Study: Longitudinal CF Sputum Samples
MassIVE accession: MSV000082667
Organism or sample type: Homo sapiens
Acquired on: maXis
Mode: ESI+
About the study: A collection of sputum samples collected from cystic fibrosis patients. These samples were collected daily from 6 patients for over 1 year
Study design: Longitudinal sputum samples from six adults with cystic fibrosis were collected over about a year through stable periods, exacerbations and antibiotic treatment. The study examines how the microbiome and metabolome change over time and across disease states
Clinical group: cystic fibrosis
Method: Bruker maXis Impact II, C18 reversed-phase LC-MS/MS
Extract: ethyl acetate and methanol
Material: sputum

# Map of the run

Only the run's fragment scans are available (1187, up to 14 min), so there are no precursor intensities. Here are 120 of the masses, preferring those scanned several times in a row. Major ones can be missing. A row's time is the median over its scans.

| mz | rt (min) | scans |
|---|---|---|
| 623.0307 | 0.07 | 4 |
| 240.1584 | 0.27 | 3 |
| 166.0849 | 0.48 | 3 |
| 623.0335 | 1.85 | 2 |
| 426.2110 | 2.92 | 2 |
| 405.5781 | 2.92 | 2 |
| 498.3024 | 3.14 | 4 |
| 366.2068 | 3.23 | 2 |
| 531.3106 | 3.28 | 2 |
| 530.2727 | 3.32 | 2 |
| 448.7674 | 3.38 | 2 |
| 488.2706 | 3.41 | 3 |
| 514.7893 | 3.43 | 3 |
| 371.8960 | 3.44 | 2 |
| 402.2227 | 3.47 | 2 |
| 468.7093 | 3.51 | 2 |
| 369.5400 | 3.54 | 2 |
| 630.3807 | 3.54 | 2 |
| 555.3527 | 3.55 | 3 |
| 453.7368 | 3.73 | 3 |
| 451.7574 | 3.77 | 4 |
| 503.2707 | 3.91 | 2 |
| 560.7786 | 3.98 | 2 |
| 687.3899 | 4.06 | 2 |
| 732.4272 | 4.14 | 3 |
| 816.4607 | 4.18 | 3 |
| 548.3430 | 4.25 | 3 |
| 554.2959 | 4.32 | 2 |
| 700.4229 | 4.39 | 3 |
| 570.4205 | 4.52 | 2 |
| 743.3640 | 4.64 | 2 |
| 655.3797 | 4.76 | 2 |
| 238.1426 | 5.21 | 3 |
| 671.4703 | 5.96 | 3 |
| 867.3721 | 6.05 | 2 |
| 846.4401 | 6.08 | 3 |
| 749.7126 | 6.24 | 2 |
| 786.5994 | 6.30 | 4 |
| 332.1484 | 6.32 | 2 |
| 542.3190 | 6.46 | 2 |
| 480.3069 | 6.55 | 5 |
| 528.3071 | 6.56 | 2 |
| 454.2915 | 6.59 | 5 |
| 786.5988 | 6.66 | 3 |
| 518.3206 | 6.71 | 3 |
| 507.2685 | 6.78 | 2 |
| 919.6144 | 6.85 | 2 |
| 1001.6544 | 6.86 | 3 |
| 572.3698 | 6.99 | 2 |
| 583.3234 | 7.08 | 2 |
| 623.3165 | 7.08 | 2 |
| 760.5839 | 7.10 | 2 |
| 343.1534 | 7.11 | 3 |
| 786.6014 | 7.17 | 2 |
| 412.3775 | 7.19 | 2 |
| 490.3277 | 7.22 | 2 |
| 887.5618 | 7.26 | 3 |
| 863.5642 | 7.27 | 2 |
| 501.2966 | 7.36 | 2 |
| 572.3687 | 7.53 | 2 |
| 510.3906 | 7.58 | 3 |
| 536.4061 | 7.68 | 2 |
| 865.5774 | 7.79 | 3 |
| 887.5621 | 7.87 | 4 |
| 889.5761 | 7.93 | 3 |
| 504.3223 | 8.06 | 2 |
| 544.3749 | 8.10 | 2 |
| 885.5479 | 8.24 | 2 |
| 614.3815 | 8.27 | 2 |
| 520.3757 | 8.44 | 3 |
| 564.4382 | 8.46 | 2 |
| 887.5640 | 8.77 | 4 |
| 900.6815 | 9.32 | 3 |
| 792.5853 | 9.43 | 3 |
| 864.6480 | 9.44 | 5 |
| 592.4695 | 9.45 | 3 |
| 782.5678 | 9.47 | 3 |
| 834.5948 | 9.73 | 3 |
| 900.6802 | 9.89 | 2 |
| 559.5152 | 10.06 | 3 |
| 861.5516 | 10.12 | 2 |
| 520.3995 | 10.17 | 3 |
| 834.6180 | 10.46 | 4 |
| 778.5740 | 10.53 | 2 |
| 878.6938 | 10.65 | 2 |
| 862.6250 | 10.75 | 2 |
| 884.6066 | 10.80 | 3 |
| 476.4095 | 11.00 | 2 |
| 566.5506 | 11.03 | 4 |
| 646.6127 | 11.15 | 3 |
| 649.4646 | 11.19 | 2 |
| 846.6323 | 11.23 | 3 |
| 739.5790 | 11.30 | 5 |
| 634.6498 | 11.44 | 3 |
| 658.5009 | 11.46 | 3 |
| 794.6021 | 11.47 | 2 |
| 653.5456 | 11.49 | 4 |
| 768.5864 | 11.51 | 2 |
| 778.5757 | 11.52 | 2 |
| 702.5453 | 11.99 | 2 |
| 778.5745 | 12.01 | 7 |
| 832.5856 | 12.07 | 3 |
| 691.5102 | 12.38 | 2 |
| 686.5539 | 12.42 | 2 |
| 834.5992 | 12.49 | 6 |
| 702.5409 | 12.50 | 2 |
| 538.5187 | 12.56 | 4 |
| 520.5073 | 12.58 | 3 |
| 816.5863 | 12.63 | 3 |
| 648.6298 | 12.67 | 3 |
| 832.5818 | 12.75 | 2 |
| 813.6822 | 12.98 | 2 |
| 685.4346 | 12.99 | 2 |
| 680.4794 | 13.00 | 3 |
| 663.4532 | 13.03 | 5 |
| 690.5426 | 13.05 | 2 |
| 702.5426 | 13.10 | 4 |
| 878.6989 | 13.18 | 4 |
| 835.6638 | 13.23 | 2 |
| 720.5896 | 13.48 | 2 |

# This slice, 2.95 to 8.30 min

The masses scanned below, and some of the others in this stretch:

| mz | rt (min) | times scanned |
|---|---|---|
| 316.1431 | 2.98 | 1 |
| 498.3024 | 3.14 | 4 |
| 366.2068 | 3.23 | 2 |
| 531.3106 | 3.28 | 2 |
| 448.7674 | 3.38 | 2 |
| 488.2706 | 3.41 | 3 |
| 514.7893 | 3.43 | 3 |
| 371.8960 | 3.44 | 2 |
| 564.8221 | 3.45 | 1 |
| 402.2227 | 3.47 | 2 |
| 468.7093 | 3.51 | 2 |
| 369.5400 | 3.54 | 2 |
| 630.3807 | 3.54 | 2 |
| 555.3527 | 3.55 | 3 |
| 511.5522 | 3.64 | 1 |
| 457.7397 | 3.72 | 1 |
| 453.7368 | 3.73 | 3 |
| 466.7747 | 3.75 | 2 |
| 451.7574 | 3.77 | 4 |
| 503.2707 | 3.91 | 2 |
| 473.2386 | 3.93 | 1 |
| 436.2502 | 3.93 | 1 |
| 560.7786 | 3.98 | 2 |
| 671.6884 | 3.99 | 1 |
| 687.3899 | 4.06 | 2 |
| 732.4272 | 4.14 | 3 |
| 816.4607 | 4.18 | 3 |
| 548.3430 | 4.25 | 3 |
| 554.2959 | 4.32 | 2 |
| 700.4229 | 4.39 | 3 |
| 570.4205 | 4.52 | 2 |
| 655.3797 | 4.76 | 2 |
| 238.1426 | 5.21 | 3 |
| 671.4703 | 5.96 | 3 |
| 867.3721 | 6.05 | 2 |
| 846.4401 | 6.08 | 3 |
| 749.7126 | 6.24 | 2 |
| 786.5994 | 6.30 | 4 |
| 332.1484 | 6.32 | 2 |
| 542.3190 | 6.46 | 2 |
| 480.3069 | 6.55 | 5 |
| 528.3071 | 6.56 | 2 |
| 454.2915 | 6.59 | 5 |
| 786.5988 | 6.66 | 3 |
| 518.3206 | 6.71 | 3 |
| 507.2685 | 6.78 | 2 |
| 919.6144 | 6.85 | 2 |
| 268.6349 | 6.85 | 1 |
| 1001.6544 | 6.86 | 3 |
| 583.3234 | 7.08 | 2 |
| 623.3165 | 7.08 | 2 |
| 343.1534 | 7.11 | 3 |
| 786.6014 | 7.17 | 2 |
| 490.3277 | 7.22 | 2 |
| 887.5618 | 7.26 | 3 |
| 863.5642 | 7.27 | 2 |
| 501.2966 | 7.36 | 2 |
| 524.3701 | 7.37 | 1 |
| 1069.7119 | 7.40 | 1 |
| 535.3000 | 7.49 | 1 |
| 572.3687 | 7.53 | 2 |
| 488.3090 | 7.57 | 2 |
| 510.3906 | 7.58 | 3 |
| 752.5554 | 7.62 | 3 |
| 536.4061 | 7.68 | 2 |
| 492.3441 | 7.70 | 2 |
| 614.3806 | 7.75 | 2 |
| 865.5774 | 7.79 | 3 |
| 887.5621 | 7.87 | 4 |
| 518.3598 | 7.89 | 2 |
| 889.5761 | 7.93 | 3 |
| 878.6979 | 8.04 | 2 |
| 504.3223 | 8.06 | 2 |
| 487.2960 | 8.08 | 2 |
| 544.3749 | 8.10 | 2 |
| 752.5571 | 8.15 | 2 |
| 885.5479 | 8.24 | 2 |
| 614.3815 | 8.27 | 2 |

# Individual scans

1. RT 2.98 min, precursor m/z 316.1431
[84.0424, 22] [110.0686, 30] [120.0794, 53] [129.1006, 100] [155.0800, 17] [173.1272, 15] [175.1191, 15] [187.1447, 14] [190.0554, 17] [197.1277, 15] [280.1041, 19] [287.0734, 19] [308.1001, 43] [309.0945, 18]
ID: Fragments with one fitting formula: 173.1272 C8H17N2O2+, 120.0794 C8H10N+. No confident formula. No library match.

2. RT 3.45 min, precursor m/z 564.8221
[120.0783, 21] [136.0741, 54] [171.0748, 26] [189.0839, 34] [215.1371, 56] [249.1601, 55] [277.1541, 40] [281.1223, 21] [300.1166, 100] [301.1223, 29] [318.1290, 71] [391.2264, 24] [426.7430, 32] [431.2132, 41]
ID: Fragments with one fitting formula: 171.0748 C7H11N2O3+. No confident formula. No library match.

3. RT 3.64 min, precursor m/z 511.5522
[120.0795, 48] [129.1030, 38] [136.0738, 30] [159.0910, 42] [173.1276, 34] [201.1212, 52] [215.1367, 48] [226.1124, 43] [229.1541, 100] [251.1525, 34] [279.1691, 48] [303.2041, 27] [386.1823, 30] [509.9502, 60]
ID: Fragments with one fitting formula: 159.0910 C10H11N2+, 120.0795 C8H10N+. No confident formula. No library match.

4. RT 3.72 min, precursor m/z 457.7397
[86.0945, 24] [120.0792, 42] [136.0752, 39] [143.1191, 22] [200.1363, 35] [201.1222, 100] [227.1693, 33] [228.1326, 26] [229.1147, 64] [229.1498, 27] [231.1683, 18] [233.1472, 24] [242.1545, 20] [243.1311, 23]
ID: Fragments with one fitting formula: 136.0752 C8H10NO+, 120.0792 C8H10N+. No confident formula. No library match.

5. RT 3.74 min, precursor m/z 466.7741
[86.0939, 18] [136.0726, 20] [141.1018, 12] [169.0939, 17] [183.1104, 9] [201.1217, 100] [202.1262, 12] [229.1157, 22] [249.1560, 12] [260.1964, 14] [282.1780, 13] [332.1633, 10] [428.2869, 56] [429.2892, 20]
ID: Fragments with one fitting formula: 141.1018 C7H13N2O+. No confident formula. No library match.

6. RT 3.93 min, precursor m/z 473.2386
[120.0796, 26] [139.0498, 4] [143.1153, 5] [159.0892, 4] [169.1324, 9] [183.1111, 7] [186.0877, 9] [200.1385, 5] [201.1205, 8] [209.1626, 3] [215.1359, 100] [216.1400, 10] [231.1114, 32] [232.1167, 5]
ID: The ion is C24H33N4O6+. Some main peaks are unassigned, so the spectrum may be mixed.

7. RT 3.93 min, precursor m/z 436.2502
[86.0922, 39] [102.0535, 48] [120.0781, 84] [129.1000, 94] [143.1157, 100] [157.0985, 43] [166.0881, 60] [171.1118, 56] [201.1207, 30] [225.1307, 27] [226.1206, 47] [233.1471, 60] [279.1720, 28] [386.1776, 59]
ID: Fragments with one fitting formula: 171.1118 C8H15N2O2+, 102.0535 C4H8NO2+. No confident formula. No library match.

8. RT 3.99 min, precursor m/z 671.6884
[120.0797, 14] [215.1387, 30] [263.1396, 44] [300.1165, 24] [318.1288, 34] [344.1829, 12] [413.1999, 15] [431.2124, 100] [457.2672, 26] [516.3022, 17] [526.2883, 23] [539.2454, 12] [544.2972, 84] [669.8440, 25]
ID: Fragments with one fitting formula: 120.0797 C8H10N+. No confident formula. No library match.

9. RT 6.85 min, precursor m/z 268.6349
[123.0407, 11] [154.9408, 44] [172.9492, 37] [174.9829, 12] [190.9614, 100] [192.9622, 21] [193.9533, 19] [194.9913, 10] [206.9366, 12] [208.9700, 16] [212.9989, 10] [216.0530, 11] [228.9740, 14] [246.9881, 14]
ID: Likely inorganic or metal-containing ion.

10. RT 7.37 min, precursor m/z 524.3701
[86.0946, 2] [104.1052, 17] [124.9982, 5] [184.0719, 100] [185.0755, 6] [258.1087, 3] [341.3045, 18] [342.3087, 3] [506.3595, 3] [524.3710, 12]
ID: Fragments are those of a lysophosphatidylcholine. Mass fits LPC 18:0, C26H54NO7P, as [M+H]+.
Peak formulas, by exact mass: 104.1052: C5H14NO+; 124.9982: C2H6O4P+; 341.3045: C24H39N+•; 524.3710: C26H55NO7P+ precursor

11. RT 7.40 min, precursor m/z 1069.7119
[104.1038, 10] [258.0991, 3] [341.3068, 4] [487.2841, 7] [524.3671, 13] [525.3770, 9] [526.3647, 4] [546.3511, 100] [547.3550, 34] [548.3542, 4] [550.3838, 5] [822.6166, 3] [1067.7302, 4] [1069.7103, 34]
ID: Comes out with scan 10, and together they fit one molecule, C26H54NO7P, as [M+H]+ there and [2M+Na]+ here. The ion is then C52H108N2NaO14P2+.

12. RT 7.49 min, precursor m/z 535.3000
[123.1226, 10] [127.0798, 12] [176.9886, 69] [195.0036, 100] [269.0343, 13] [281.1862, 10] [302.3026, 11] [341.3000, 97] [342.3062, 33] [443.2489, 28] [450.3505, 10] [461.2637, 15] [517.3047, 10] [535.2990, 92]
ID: Likely the lipid LPG 18:0 (C24H49O9P, [M+Na]+).

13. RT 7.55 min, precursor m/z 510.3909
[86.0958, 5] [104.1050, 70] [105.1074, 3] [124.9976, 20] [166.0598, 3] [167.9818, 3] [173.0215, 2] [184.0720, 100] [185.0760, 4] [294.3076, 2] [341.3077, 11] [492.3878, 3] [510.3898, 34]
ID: The ion is C26H57NO6P+. A better scan would help confirm this.

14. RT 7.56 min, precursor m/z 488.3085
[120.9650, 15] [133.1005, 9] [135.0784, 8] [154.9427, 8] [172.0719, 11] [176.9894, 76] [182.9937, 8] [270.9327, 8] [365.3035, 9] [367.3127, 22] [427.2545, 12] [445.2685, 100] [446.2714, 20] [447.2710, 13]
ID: The ion is C23H48NNaO6P+. A better scan would help confirm this.

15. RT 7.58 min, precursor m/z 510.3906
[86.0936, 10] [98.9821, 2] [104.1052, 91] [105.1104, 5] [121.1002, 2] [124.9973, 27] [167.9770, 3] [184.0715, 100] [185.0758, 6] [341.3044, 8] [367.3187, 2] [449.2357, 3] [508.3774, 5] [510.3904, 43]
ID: Likely formula C26H56NO6P ([M+H]+, ion C26H57NO6P+). Likely class: Glycerophospholipids. A better scan would help confirm this.
Peak formulas, by exact mass: 104.1052: C5H14NO+; 510.3904: C26H57NO6P+ precursor

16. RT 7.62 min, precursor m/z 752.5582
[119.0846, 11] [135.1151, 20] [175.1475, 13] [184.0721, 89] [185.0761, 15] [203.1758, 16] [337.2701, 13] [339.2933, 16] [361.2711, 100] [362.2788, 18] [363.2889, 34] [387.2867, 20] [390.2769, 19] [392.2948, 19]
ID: Tentative composition C41H80NNaO7P+. Likely class: Glycerophospholipids. This ion alone may not settle the call.
Peak formulas, by exact mass: 119.0846: C9H11+; 135.1151: C10H15+; 175.1475: C13H19+; 361.2711: C23H37O3+; 363.2889: C26H37N+•; 387.2867: C25H39O3+; 390.2769: C27H36NO+

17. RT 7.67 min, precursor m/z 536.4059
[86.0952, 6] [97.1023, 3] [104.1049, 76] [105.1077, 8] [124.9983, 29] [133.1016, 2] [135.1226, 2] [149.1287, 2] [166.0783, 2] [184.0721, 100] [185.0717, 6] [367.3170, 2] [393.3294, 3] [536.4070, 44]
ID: Likely formula C28H58NO6P ([M+H]+, ion C28H59NO6P+). Likely class: Glycerophospholipids. A better scan would help confirm this.
Peak formulas, by exact mass: 86.0952: C5H12N+; 124.9983: C2H6O4P+; 536.4070: C28H59NO6P+ precursor

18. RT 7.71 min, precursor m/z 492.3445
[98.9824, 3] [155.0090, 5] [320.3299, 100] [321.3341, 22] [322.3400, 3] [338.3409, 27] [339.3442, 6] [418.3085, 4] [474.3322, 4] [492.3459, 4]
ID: Likely the lipid LPE O-20:2 (C25H50NO6P, [M+H]+).
Peak formulas, by exact mass: 155.0090: C3H8O5P+; 320.3299: C22H42N+ loss of C3H9O6P; 492.3459: C25H51NO6P+ precursor

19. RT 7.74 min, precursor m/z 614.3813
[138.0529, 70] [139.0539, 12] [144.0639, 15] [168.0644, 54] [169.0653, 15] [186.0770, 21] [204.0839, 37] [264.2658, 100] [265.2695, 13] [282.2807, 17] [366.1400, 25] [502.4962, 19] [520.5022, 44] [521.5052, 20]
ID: Fragments with one fitting formula: 168.0644 C8H10NO3+, 144.0639 C6H10NO3+. No confident formula. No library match.

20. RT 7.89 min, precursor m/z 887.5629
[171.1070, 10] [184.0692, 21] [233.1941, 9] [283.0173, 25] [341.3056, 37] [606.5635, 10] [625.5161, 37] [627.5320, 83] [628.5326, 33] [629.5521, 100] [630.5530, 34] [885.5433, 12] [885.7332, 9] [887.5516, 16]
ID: Tentative composition C47H84O13P+. A better scan would help confirm this.

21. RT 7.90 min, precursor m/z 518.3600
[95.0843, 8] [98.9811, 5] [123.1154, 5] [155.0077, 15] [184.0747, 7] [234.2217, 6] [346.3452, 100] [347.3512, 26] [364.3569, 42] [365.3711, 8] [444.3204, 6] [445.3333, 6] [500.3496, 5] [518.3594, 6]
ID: A weak lead: LPE O-22:3, C27H52NO6P, [M+H]+. A better scan would help confirm this.
Peak formulas, by exact mass: 95.0843: C7H11+; 123.1154: C9H15+; 346.3452: C24H44N+ loss of C3H9O6P; 444.3204: C24H47NO4P+ loss of C3H6O2; 518.3594: C27H53NO6P+ precursor

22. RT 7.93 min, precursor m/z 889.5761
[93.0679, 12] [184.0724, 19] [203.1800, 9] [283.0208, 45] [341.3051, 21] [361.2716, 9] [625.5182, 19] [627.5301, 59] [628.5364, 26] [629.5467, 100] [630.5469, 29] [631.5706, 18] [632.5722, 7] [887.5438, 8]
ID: Likely the lipid PI 38:3 (C47H85O13P, [M+H]+).
Peak formulas, by exact mass: 361.2716: C23H37O3+; 627.5301: C41H71O4+; 629.5467: C41H73O4+

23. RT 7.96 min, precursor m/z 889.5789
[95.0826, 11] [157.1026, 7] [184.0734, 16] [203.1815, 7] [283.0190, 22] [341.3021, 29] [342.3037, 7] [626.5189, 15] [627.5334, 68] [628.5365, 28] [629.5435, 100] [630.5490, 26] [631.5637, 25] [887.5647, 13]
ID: Likely formula C47H85O13P ([M+H]+, ion C47H86O13P+). Likely class: Glycerophospholipids.
Peak formulas, by exact mass: 283.0190: C8H12O9P+; 341.3021: C21H41O3+; 629.5435: C41H73O4+; 631.5637: C41H75O4+

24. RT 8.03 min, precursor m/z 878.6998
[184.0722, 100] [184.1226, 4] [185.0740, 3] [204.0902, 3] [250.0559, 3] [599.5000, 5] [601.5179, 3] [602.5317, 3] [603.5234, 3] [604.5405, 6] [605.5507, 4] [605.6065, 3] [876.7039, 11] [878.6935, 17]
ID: Likely formula C52H96NO7P ([M+H]+, ion C52H97NO7P+).
Peak formulas, by exact mass: 599.5000: C39H67O4+; 604.5405: C35H75NO4P+; 878.6935: C52H97NO7P+ precursor

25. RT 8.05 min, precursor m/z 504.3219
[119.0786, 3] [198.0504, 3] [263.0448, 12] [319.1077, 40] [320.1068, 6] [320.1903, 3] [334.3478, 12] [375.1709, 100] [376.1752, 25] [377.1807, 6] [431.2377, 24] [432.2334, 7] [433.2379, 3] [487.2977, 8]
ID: Tentative composition C29H47NO4P+.

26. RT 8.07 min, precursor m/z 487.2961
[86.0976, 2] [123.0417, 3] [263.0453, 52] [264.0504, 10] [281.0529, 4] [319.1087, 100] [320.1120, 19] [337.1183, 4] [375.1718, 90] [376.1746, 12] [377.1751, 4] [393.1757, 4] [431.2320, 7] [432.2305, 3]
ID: Tentative composition C29H44O4P+. A better scan would help confirm this.

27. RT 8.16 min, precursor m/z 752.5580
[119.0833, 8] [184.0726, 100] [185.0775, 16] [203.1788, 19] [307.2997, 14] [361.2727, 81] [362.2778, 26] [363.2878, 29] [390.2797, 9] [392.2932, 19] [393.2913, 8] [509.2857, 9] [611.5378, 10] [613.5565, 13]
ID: Tentative composition C41H80NNaO7P+. Likely class: Glycerophospholipids. This ion alone may not settle the call.
Peak formulas, by exact mass: 363.2878: C23H39O3+; 392.2932: C27H38NO+

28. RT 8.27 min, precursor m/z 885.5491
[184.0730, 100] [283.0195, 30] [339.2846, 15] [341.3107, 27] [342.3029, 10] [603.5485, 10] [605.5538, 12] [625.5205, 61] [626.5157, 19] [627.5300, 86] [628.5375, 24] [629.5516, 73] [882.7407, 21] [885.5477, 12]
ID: No confident formula. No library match.

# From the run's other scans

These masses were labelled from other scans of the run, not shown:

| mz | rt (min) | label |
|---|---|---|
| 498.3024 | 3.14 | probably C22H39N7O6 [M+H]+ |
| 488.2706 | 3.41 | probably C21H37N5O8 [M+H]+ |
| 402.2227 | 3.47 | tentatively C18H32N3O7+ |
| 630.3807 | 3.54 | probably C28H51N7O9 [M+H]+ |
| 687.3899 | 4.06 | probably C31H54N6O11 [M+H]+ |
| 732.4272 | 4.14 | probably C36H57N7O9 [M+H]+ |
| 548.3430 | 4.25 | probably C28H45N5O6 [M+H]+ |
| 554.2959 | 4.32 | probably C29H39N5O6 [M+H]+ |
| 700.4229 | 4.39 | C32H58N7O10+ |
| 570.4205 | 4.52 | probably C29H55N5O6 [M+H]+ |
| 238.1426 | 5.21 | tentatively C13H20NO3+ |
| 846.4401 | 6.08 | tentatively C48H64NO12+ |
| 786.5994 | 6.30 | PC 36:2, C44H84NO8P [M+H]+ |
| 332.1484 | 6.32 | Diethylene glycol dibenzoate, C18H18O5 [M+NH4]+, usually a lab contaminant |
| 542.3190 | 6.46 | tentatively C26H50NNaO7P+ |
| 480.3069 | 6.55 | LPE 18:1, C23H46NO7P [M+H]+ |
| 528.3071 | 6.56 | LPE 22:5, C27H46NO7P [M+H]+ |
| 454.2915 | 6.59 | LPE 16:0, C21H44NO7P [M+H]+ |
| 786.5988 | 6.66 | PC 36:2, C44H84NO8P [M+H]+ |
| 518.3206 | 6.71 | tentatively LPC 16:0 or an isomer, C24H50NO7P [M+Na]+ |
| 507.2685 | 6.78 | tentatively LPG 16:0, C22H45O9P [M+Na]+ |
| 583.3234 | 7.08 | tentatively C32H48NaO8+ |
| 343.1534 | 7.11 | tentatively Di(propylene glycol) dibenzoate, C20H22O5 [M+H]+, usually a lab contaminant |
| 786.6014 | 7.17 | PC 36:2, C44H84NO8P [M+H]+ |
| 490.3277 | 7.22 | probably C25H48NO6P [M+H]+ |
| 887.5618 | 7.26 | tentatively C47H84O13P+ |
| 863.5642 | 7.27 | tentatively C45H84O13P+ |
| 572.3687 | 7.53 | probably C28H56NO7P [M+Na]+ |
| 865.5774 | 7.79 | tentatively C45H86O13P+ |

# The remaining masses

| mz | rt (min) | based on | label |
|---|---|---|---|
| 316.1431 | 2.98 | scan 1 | unknown |
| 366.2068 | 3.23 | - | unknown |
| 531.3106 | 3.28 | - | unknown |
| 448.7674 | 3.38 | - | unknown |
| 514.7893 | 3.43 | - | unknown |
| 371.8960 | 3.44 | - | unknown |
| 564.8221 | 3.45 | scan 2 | unknown |
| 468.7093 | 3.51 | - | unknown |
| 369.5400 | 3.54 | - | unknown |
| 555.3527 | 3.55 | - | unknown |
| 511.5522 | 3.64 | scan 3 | unknown |
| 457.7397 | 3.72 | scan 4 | unknown |
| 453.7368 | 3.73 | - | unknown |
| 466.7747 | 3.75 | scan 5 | unknown |
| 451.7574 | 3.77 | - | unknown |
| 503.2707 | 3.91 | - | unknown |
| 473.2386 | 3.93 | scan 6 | probably C24H33N4O6+ (the spectrum may be mixed) |
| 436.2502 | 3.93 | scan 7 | unknown |
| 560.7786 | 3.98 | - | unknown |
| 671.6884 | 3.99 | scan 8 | unknown |
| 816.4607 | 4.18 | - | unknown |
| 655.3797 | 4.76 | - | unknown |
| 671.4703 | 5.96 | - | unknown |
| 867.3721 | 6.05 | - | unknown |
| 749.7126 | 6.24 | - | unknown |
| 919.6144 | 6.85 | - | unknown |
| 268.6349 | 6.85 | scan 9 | probably an inorganic or metal-containing ion |
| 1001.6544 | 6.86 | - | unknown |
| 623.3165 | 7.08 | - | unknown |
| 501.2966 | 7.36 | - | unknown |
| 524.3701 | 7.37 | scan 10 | LPC 18:0, C26H54NO7P [M+H]+ |
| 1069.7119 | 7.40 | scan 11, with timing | probably [2M+Na]+ of the molecule that gives 524.3701 (LPC 18:0) |
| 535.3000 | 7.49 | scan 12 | likely LPG 18:0, C24H49O9P [M+Na]+ |
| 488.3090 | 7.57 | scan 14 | probably C23H48NNaO6P+ |
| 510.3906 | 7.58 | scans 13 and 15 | probably C26H56NO6P [M+H]+ |
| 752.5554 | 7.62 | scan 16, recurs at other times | tentatively C41H80NNaO7P+ (perhaps background, or a peak's tail) |
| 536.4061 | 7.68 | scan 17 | probably C28H58NO6P [M+H]+ |
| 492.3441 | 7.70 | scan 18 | likely LPE O-20:2, C25H50NO6P [M+H]+ |
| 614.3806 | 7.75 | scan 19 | unknown |
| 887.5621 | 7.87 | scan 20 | tentatively C47H84O13P+ |
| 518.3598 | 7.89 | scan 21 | tentatively LPE O-22:3, C27H52NO6P [M+H]+ |
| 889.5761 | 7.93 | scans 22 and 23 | likely PI 38:3, C47H85O13P [M+H]+ |
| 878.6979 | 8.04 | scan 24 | probably C52H96NO7P [M+H]+ |
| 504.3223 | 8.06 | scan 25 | tentatively C29H47NO4P+ |
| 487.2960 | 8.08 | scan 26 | tentatively C29H44O4P+ |
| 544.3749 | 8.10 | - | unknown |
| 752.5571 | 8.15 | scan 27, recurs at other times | tentatively C41H80NNaO7P+ (perhaps background, or a peak's tail) |
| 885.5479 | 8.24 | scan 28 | unknown |
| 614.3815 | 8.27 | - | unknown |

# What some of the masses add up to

- At 7.37 min, 2 masses probably come from one molecule, LPC 18:0 (C26H54NO7P): 524.3701 [M+H]+ and 1069.7119 [2M+Na]+.